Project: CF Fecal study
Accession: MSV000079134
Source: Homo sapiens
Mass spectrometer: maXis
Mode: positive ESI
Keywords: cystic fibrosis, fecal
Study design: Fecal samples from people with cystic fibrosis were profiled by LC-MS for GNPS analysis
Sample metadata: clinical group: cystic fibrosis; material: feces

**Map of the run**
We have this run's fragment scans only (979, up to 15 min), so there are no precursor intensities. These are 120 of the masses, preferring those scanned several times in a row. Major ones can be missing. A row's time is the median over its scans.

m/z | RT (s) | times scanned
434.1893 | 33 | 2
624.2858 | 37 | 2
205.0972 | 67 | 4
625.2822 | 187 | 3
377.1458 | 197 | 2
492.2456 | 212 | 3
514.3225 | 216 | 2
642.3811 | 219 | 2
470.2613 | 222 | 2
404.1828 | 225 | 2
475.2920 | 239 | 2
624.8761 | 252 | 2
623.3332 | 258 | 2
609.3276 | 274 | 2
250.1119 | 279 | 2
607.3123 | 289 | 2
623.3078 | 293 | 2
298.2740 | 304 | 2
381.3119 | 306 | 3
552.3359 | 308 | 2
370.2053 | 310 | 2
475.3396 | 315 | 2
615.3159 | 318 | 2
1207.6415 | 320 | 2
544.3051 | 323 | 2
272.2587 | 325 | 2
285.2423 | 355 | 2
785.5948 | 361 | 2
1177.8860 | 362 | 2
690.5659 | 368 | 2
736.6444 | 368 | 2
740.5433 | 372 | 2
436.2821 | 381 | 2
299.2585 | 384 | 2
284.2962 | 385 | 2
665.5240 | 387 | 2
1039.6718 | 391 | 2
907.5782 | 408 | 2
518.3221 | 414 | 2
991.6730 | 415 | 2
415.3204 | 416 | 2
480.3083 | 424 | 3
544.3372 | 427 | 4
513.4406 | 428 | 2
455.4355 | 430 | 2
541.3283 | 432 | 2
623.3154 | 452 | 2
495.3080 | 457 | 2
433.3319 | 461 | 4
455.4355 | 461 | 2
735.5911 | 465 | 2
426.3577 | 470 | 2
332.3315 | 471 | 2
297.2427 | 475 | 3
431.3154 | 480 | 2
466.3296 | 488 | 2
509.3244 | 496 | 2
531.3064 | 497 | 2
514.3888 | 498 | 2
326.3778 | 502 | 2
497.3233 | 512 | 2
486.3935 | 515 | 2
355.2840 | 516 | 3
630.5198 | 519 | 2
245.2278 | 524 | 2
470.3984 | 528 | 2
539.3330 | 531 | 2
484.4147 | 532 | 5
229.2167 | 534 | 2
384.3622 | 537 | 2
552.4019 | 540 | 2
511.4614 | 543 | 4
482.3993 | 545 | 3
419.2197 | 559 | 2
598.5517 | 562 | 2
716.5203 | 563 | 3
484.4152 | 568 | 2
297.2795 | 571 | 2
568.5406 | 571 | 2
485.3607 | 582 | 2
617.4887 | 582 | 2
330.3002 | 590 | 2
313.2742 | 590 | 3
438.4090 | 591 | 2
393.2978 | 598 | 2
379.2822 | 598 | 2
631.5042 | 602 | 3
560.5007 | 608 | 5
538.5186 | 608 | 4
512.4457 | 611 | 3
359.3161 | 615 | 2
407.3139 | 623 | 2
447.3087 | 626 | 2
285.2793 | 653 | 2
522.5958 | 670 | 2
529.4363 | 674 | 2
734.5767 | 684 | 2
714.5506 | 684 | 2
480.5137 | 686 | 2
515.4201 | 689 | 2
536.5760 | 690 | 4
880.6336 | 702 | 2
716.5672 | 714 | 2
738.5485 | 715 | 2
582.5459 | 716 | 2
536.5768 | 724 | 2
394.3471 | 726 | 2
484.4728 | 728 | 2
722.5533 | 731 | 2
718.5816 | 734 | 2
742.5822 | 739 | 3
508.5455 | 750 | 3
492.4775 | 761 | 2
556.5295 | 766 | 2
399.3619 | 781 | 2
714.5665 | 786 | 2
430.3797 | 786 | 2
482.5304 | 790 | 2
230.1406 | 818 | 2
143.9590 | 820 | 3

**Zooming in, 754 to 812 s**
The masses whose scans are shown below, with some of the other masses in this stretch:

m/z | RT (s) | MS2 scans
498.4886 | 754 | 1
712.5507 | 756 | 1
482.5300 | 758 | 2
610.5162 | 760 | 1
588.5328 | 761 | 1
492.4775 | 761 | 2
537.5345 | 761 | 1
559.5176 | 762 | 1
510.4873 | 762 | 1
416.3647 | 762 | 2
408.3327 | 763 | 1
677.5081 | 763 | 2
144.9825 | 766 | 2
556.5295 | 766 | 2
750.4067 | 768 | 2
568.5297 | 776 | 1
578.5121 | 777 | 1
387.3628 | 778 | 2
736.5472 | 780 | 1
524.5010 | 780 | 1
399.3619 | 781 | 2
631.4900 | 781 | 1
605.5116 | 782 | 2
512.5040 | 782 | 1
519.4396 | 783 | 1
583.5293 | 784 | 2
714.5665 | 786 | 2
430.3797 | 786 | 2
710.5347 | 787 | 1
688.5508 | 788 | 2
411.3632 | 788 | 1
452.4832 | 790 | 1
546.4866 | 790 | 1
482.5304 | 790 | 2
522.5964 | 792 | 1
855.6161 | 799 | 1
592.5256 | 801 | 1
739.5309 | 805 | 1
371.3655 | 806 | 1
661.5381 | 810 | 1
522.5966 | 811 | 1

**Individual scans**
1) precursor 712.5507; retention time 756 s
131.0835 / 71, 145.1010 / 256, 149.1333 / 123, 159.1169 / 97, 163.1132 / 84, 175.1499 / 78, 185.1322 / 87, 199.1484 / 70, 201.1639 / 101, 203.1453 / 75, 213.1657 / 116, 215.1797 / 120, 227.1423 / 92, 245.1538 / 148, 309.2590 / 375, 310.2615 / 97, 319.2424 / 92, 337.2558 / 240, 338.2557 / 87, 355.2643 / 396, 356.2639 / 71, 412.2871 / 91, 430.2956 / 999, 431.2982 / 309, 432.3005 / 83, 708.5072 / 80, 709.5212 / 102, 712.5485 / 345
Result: Likely formula C44H73NO6 ([M+H]+, ion C44H74NO6+).
Peak assignments:
m/z 145.1010 C11H13+
m/z 149.1333 C11H17+
m/z 159.1169 C12H15+
m/z 185.1322 C14H17+
m/z 199.1484 C15H19+
m/z 201.1639 C15H21+
m/z 215.1797 C16H23+
m/z 227.1423 C16H19O+
m/z 245.1538 C16H21O2+
m/z 309.2590 C23H33+
m/z 319.2424 C24H31+
m/z 338.2557 C16H36NO6+
m/z 355.2643 C24H35O2+
m/z 412.2871 C26H38NO3+
m/z 430.2956 C26H40NO4+
m/z 712.5485 C44H74NO6+ (precursor)
Structure candidates for C44H73NO6 [M+H]+, most likely first:
0.17 CCCCCCCCC=CCCCCCCCC(=O)OC1CCC2(C)C(CCC3C2CC(=O)C2(C)C(C(C)CCC(=O)NCC(=O)O)CCC32)C1 (in silico)
0.83 something else

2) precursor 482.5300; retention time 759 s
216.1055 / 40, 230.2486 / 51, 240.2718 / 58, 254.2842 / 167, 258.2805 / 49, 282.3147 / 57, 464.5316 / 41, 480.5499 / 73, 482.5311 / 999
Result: Likely formula C32H67NO ([M+H]+, ion C32H68NO+). This scan alone may not settle the call.
Peak assignments:
m/z 230.2486 C14H32NO+
m/z 254.2842 C17H36N+
m/z 258.2805 C16H36NO+
m/z 282.3147 C19H40N+
m/z 482.5311 C32H68NO+ (precursor)
Structure candidates for C32H67NO [M+H]+, most likely first:
0.21 N-hexadecylhexadecan-1-amine oxide, CCCCCCCCCCCCCCCC[NH+]([O-])CCCCCCCCCCCCCCCC
0.04 CCCCCCCCCCCCCCCCCC[NH+]([O-])CCCCCCCCCCCCCC (in silico)
0.75 something else

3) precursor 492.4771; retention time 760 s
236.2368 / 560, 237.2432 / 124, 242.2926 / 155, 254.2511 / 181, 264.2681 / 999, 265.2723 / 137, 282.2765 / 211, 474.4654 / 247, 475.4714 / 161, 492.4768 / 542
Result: Ion formula C32H62NO2+; adduct and structure open. Likely class: Sphingolipids.
Peak assignments:
m/z 236.2368 C16H30N+
m/z 264.2681 C18H34N+
m/z 474.4654 C32H60NO+
m/z 492.4768 C32H62NO2+ (precursor)

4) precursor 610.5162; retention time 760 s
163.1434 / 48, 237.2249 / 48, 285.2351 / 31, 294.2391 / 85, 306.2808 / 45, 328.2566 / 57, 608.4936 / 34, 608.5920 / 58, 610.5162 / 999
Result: Ion formula C38H69NNaO3+; adduct and structure open. This ion alone may not settle the call.

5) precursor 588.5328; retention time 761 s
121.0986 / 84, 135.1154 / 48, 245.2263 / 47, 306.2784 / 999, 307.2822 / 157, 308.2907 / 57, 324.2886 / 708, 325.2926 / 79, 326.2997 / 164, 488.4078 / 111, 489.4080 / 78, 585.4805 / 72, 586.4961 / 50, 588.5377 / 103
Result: Likely formula C38H69NO3 ([M+H]+, ion C38H70NO3+).
Peak assignments:
m/z 245.2263 C18H29+
m/z 306.2784 C20H36NO+
m/z 324.2886 C20H38NO2+
m/z 488.4078 C31H54NO3+
m/z 588.5377 C38H70NO3+ (precursor)
Structure candidates for C38H69NO3 [M+H]+, most likely first:
0.14 CCCCCC=CCC=CCCCCCCCC(=O)NCCOC(=O)CCCCCCCC=CCCCCCCCC (in silico)
0.86 something else

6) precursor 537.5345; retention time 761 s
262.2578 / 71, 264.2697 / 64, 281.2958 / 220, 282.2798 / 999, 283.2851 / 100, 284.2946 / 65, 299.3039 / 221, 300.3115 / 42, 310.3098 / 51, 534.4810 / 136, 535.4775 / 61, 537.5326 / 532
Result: Tentatively N-[2-(hexadecanoylamino)ethyl]hexadecanamide, CCCCCCCCCCCCCCCC(=O)NCCNC(=O)CCCCCCCCCCCCCCC or a related isomer (C34H68N2O2, [M+H]+). Likely class: Fatty Acyls.
Peak assignments:
m/z 264.2697 C18H34N+
m/z 281.2958 C18H37N2+
m/z 282.2798 C18H36NO+
m/z 284.2946 C18H38NO+
m/z 299.3039 C18H39N2O+
m/z 310.3098 C20H40NO+
m/z 537.5326 C34H69N2O2+ (precursor)

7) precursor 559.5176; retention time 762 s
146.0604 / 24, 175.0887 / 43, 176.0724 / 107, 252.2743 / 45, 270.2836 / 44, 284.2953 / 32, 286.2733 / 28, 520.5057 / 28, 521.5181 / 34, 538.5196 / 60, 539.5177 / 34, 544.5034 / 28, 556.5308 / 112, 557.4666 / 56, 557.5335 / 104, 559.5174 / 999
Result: Elutes with scan 6, and together they fit one molecule, C34H68N2O2, as [M+H]+ there and [M+Na]+ here. So this ion is probably C34H68N2NaO2+.

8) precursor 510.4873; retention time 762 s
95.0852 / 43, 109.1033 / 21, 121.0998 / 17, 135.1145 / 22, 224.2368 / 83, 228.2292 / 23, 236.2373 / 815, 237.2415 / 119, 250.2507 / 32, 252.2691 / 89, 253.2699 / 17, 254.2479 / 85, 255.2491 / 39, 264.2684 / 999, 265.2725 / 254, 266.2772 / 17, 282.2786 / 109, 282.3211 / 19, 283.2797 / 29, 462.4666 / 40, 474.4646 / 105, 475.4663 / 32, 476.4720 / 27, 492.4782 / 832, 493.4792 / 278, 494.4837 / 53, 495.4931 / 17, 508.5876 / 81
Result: Fragments are those of a ceramide. Mass fits Cer 32:1;O2, C32H63NO3, as [M+H]+.
Peak assignments:
m/z 95.0852 C7H11+
m/z 224.2368 C15H30N+
m/z 236.2373 C16H30N+
m/z 252.2691 C17H34N+
m/z 254.2479 C16H32NO+
m/z 264.2684 C18H34N+
m/z 282.2786 C18H36NO+
m/z 462.4666 C31H60NO+
m/z 474.4646 C32H60NO+
m/z 492.4782 C32H62NO2+

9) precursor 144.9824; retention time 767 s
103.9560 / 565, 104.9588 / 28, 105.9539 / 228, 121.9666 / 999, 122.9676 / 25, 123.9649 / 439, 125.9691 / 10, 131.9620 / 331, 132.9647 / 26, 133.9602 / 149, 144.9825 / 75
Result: Reads as inorganic or metal-containing ion.

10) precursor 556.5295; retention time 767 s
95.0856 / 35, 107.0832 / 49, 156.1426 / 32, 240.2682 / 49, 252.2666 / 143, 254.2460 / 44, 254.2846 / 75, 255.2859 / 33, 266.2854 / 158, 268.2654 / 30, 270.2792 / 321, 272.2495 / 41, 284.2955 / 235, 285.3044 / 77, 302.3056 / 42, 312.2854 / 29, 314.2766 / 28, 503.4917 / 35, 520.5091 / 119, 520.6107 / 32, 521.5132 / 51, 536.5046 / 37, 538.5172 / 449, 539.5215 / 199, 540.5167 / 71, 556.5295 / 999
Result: Likely formula C34H69NO4 ([M+H]+, ion C34H70NO4+). Likely class: Sphingolipids.
Peak assignments:
m/z 95.0856 C7H11+
m/z 240.2682 C16H34N+
m/z 254.2460 C16H32NO+
m/z 254.2846 C17H36N+
m/z 266.2854 C18H36N+
m/z 270.2792 C17H36NO+
m/z 284.2955 C18H38NO+
m/z 302.3056 C18H40NO2+
m/z 520.5091 C34H66NO2+
m/z 538.5172 C34H68NO3+
m/z 556.5295 C34H70NO4+ (precursor)

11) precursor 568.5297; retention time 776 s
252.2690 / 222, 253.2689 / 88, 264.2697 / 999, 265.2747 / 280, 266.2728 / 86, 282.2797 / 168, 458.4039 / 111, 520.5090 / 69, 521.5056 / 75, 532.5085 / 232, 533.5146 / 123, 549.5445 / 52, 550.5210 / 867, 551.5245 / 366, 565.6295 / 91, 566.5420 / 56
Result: Likely formula C35H69NO4 ([M+H]+, ion C35H70NO4+). Likely class: Sphingolipids.
Peak assignments:
m/z 252.2690 C17H34N+
m/z 264.2697 C18H34N+
m/z 282.2797 C18H36NO+
m/z 520.5090 C34H66NO2+
m/z 532.5085 C35H66NO2+
m/z 550.5210 C35H68NO3+

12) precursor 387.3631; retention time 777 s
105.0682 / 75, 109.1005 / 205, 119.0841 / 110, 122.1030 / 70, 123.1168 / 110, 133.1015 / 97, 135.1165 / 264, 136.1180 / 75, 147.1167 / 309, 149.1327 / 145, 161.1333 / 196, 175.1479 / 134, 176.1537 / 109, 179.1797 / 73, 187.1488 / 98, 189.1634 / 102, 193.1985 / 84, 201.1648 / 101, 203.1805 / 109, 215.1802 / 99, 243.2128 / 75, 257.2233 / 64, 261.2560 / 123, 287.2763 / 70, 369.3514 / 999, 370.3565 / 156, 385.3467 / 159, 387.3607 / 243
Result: Likely Cholesterol, CC(C)CCCC(C)C1CCC2C3CC=C4CC(O)CCC4(C)C3CCC12C or a close isomer (C27H46O, [M+H]+). Likely class: Steroids and steroid derivatives.
Peak assignments:
m/z 109.1005 C8H13+
m/z 123.1168 C9H15+
m/z 133.1015 C10H13+
m/z 135.1165 C10H15+
m/z 147.1167 C11H15+
m/z 149.1327 C11H17+
m/z 161.1333 C12H17+
m/z 175.1479 C13H19+
m/z 179.1797 C13H23+
m/z 187.1488 C14H19+
m/z 189.1634 C14H21+
m/z 201.1648 C15H21+
m/z 203.1805 C15H23+
m/z 215.1802 C16H23+
m/z 261.2560 C19H33+
m/z 369.3514 C27H45+
m/z 387.3607 C27H47O+ (precursor)
Structure candidates for C27H46O [M+H]+, most likely first:
0.23 Cholesterol, CC(C)CCCC(C)C1CCC2C3CC=C4CC(O)CCC4(C)C3CCC12C
0.07 CC(C)CCCC(C)C1CC2C3CC=C4CC(O)CCC4(C)C3CCC2(C)C1
0.05 CC(C)CCCC(C)C1CCC2C3=CCC4CCCC(O)C4(C)C3CCC21C
0.04 CC(C)CCCC(C)C1CCC2(C)C3=CCC4CC(O)CCC4(C)C3CCC12
0.61 something else

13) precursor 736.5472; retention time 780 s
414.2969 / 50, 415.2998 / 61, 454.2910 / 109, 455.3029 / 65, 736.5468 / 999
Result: Likely formula C44H75NO6 ([M+Na]+, ion C44H75NNaO6+). Likely class: Steroids and steroid derivatives.
Peak assignments:
m/z 414.2969 C24H41NNaO3+
m/z 415.2998 C28H40NaO+
m/z 454.2910 C26H41NNaO4+
m/z 736.5468 C44H75NNaO6+ (precursor)
Structure candidates for C44H75NO6 [M+Na]+, most likely first:
0.16 CCCCCCCCC=CCCCCCCCC(=O)OC1CCC2(C)C(CCC3C2CC(O)C2(C)C(C(C)CCC(=O)NCC(=O)O)CCC32)C1 (in silico)
0.03 CCCCCCCCC=CCCCCCCCC(=O)OC1CC2CC(O)CCC2(C)C2CCC3(C)C(C(C)CCC(=O)NCC(=O)O)CCC3C12 (in silico)
0.81 something else

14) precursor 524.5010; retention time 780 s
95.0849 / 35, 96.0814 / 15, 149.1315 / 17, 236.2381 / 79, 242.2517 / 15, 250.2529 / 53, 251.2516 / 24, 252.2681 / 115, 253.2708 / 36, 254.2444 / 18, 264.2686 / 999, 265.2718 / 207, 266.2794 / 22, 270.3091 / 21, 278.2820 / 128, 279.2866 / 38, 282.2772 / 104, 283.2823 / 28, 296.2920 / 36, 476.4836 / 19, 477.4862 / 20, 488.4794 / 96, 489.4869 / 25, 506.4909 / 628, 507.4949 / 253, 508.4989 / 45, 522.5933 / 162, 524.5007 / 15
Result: The fragments point to ceramide: Cer 18:1;O2/15:0, C33H65NO3, [M+H]+. Double-bond positions are not determined.
Peak assignments:
m/z 236.2381 C16H30N+
m/z 250.2529 C17H32N+
m/z 252.2681 C17H34N+
m/z 264.2686 C18H34N+
m/z 282.2772 C18H36NO+
m/z 488.4794 C33H62NO+
m/z 506.4909 C33H64NO2+
m/z 524.5007 C33H66NO3+ (precursor)

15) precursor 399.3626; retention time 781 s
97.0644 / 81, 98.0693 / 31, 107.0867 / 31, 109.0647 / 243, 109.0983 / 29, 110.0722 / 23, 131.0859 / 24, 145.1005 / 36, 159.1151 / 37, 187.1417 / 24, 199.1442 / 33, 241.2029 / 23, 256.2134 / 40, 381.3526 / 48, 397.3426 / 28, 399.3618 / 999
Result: Likely formula C28H46O ([M+H]+, ion C28H47O+). Likely class: Steroids and steroid derivatives.
Peak assignments:
m/z 97.0644 C6H9O+
m/z 109.0647 C7H9O+
m/z 131.0859 C10H11+
m/z 145.1005 C11H13+
m/z 381.3526 C28H45+
m/z 399.3618 C28H47O+ (precursor)
Structure candidates for C28H46O [M+H]+, most likely first:
0.30 CCC(C)CCCC(C)C1CCC2C3CCC4=CC(=O)CCC4(C)C3CCC12C
0.06 campest-4-en-3-one, CC(C)C(C)CCC(C)C1CCC2C3CCC4=CC(=O)CCC4(C)C3CCC12C
0.05 CC(C)CCCC(C)C1CCC2(C)C3CCC4=CC(=O)CCC4(C)C3CCC12C
0.04 CC(C)CCCC(C)C1CCC2C3C(C)CC4=CC(=O)CCC4(C)C3CCC12C
0.55 something else

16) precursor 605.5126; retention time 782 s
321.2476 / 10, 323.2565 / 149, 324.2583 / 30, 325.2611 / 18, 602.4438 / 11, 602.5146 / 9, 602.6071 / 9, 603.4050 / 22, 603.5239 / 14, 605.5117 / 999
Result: Likely formula C36H70O5 ([M+Na]+, ion C36H70NaO5+). Likely class: Fatty Acyls. This ion alone may not settle the call.

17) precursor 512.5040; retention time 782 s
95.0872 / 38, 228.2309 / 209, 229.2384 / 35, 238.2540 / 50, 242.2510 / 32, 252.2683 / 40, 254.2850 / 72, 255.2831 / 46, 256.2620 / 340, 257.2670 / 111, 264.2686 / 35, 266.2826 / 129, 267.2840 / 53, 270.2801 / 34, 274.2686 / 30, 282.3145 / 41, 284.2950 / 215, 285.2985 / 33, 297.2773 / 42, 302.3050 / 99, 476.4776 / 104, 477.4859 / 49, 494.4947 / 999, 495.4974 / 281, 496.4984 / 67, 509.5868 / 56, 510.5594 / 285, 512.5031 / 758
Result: Level 3: C32H65NO3 | [M+H]+ | Cer 32:0;O2 or isomer. Sum composition; the individual chains are not resolved. Class: ceramide.
Peak assignments:
m/z 228.2309 C14H30NO+
m/z 238.2540 C16H32N+
m/z 254.2850 C17H36N+
m/z 256.2620 C16H34NO+
m/z 266.2826 C18H36N+
m/z 284.2950 C18H38NO+
m/z 302.3050 C18H40NO2+
m/z 494.4947 C32H64NO2+
m/z 512.5031 C32H66NO3+ (precursor)

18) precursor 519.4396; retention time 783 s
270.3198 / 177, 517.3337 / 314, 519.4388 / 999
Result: Ion formula C31H60NaO4+; adduct and structure open. This ion alone may not settle the call.

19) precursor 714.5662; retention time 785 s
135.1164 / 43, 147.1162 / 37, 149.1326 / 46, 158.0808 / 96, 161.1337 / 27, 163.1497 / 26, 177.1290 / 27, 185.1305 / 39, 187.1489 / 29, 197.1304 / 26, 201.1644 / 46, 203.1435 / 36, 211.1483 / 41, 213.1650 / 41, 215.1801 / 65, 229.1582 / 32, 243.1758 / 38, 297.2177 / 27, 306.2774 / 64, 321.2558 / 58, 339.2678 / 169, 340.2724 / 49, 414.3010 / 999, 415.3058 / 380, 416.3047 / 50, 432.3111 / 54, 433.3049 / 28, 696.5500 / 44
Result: Likely formula C44H75NO6 ([M+H]+, ion C44H76NO6+). Likely class: Steroids and steroid derivatives.
Peak assignments:
m/z 135.1164 C10H15+
m/z 149.1326 C11H17+
m/z 158.0808 C7H12NO3+
m/z 201.1644 C15H21+
m/z 211.1483 C16H19+
m/z 213.1650 C16H21+
m/z 215.1801 C16H23+
m/z 306.2774 C20H36NO+
m/z 321.2558 C24H33+
m/z 339.2678 C24H35O+
m/z 414.3010 C26H40NO3+
m/z 432.3111 C26H42NO4+
Structure candidates for C44H75NO6 [M+H]+, most likely first:
0.10 CCCCCCCCC=CCCCCCCCC(=O)OC1CCC2(C)C(CCC3C2CC(O)C2(C)C(C(C)CCC(=O)NCC(=O)O)CCC32)C1 (in silico)
0.03 CCCCCCCCC=CCCCCCCCC(=O)OC1CC2C(CCC3CC(O)CCC32C)C2CCC(C(C)CCC(=O)NCC(=O)O)C12C (in silico)
0.87 something else

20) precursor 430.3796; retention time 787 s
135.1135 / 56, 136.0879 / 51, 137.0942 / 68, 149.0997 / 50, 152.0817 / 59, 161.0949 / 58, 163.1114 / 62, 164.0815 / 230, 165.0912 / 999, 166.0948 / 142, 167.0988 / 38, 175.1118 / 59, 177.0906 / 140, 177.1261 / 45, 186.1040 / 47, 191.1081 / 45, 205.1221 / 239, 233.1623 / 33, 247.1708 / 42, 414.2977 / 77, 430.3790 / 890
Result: Tentative composition C29H49O2+. The selected precursor is its M+1 isotope peak.

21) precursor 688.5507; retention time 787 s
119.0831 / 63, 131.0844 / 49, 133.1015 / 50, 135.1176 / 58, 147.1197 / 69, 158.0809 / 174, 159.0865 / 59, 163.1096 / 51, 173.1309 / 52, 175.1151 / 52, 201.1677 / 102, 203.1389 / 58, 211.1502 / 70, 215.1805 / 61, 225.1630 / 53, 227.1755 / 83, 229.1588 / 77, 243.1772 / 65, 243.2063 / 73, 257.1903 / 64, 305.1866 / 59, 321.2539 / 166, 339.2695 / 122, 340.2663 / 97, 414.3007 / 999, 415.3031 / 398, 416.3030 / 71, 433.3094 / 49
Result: Tentatively CCCCCCCCCCCCCCCC(=O)OC1CCC2(C)C(CCC3C2CC(O)C2(C)C(C(C)CCC(=O)NCC(=O)O)CCC32)C1 or a related isomer (C42H73NO6, [M+H]+). Likely class: Steroids and steroid derivatives.
Peak assignments:
m/z 133.1015 C10H13+
m/z 135.1176 C10H15+
m/z 158.0809 C7H12NO3+
m/z 215.1805 C16H23+
m/z 225.1630 C17H21+
m/z 229.1588 C16H21O+
m/z 257.1903 C18H25O+
m/z 339.2695 C24H35O+
m/z 414.3007 C26H40NO3+
Structure candidates for C42H73NO6 [M+H]+, most likely first:
0.25 CCCCCCCCCCCCCCCC(=O)OC1CCC2(C)C(CCC3C2CC(O)C2(C)C(C(C)CCC(=O)NCC(=O)O)CCC32)C1
0.07 CCCCCCCCCCCCCCCC(=O)OC1CC2C(CCC3CC(O)CCC32C)C2CCC(C(C)CCC(=O)NCC(=O)O)C12C (in silico)
0.03 CCCCCCCCCCCCCCCC(=O)OC1CC2CC(O)CCC2(C)C2CCC3(C)C(C(C)CCC(=O)NCC(=O)O)CCC3C12 (in silico)
0.65 something else

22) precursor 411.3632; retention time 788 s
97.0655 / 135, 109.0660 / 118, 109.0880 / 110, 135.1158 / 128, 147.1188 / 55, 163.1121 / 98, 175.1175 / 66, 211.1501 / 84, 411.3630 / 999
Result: Tentative composition C29H47O+. This scan alone may not settle the call.

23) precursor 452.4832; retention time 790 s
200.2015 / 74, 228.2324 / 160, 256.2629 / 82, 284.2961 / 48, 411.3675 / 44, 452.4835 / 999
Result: Tentatively N-dodecyl-16-methylheptadecanamide, CCCCCCCCCCCCNC(=O)CCCCCCCCCCCCCCC(C)C or a related isomer (C30H61NO, [M+H]+).
Peak assignments:
m/z 200.2015 C12H26NO+
m/z 228.2324 C14H30NO+
m/z 256.2629 C16H34NO+
m/z 284.2961 C18H38NO+
m/z 452.4835 C30H62NO+ (precursor)

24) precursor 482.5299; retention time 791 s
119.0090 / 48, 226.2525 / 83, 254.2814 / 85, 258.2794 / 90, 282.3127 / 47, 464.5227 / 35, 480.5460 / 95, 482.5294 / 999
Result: Ion formula C32H68NO+; adduct and structure open. This scan alone may not settle the call.

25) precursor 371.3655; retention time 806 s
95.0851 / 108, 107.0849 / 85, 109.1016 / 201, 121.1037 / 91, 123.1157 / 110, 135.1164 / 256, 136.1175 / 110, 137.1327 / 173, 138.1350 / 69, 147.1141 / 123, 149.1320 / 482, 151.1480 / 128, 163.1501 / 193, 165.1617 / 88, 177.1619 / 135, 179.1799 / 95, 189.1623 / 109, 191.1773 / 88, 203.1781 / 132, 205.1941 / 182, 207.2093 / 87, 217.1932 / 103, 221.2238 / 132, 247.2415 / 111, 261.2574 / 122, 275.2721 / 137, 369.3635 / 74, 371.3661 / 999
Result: Ion formula C27H47+; adduct and structure open. Likely class: Steroids and steroid derivatives.
Peak assignments:
m/z 95.0851 C7H11+
m/z 107.0849 C8H11+
m/z 109.1016 C8H13+
m/z 123.1157 C9H15+
m/z 135.1164 C10H15+
m/z 137.1327 C10H17+
m/z 149.1320 C11H17+
m/z 151.1480 C11H19+
m/z 179.1799 C13H23+
m/z 203.1781 C15H23+
m/z 205.1941 C15H25+
m/z 207.2093 C15H27+
m/z 247.2415 C18H31+
m/z 261.2574 C19H33+
m/z 275.2721 C20H35+

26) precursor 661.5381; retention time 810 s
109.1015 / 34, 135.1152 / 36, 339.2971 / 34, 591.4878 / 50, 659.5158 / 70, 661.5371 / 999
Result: Tentative composition C39H74NaO6+. This ion alone may not settle the call.

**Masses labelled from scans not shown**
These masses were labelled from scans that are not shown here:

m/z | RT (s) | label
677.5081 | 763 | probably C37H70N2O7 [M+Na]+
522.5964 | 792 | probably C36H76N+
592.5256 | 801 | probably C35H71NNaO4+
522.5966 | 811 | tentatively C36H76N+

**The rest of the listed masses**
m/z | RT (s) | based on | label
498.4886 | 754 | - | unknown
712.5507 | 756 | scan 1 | probably C44H73NO6 [M+H]+
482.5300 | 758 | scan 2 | probably C32H67NO [M+H]+
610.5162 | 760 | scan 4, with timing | probably [M+Na]+ of the molecule that gives 588.5328 (C38H69NO3)
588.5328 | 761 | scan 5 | probably C38H69NO3 [M+H]+
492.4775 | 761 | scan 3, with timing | probably [M+H-H2O]+ of the molecule that gives 510.4873 (Cer 32:1;O2)
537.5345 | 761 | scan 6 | tentatively N-[2-(hexadecanoylamino)ethyl]hexadecanamide or an isomer, C34H68N2O2 [M+H]+, usually a lab contaminant
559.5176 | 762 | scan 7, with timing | probably [M+Na]+ of the molecule that gives 537.5345 (tentatively N-[2-(hexadecanoylamino)ethyl]hexadecanamide or an isomer), usually a lab contaminant
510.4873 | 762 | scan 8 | Cer 32:1;O2, C32H63NO3 [M+H]+
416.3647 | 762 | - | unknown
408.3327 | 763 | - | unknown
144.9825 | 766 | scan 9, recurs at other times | probably an inorganic or metal-containing ion (perhaps background, or a peak's tail)
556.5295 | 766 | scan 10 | probably C34H69NO4 [M+H]+
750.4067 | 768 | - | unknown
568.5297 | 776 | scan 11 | probably C35H69NO4 [M+H]+
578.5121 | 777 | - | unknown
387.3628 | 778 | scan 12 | likely Cholesterol or an isomer, C27H46O [M+H]+
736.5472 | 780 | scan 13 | probably C44H75NO6 [M+Na]+
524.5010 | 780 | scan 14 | Cer 18:1;O2/15:0, C33H65NO3 [M+H]+
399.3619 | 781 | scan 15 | probably C28H46O [M+H]+
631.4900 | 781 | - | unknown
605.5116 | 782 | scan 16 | probably C36H70O5 [M+Na]+
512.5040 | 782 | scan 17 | tentatively Cer 32:0;O2 or an isomer, C32H65NO3 [M+H]+
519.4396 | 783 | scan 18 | probably C31H60NaO4+
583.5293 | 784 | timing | probably [M+H]+ of the molecule that gives 605.5116 (C36H70O5)
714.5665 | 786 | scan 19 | probably C44H75NO6 [M+H]+
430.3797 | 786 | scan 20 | perhaps an isotope peak of C29H49O2+
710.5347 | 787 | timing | probably [M+Na]+ of the molecule that gives 688.5508 (C42H73NO6)
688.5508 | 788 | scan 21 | tentatively CCCCCCCCCCCCCCCC(=O)OC1CCC2(C)C(CCC3C2CC(O)C2(C)C(C(C)CCC(=O)NCC(=O)O)CCC32)C1 or an isomer, C42H73NO6 [M+H]+
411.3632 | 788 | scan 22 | tentatively C29H47O+
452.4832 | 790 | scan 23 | tentatively N-dodecyl-16-methylheptadecanamide or an isomer, C30H61NO [M+H]+
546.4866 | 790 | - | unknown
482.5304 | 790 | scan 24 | probably C32H68NO+
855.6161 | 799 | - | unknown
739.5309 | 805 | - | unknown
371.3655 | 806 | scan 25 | C27H47+
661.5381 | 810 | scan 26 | tentatively C39H74NaO6+

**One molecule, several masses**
- At 761 s, 2 masses probably come from one molecule, C38H69NO3: 588.5328 [M+H]+ and 610.5162 [M+Na]+.
- At 761 s, 2 masses probably come from one molecule, tentatively N-[2-(hexadecanoylamino)ethyl]hexadecanamide or an isomer (C34H68N2O2), usually a lab contaminant: 537.5345 [M+H]+ and 559.5176 [M+Na]+.
- At 762 s, 2 masses probably come from one molecule, Cer 32:1;O2 (C32H63NO3): 510.4873 [M+H]+ and 492.4775 [M+H-H2O]+.
- At 782 s, 2 masses probably come from one molecule, C36H70O5: 605.5116 [M+Na]+ and 583.5293 [M+H]+.
- At 788 s, 2 masses probably come from one molecule, tentatively CCCCCCCCCCCCCCCC(=O)OC1CCC2(C)C(CCC3C2CC(O)C2(C)C(C(C)CCC(=O)NCC(=O)O)CCC32)C1 or an isomer (C42H73NO6): 688.5508 [M+H]+ and 710.5347 [M+Na]+.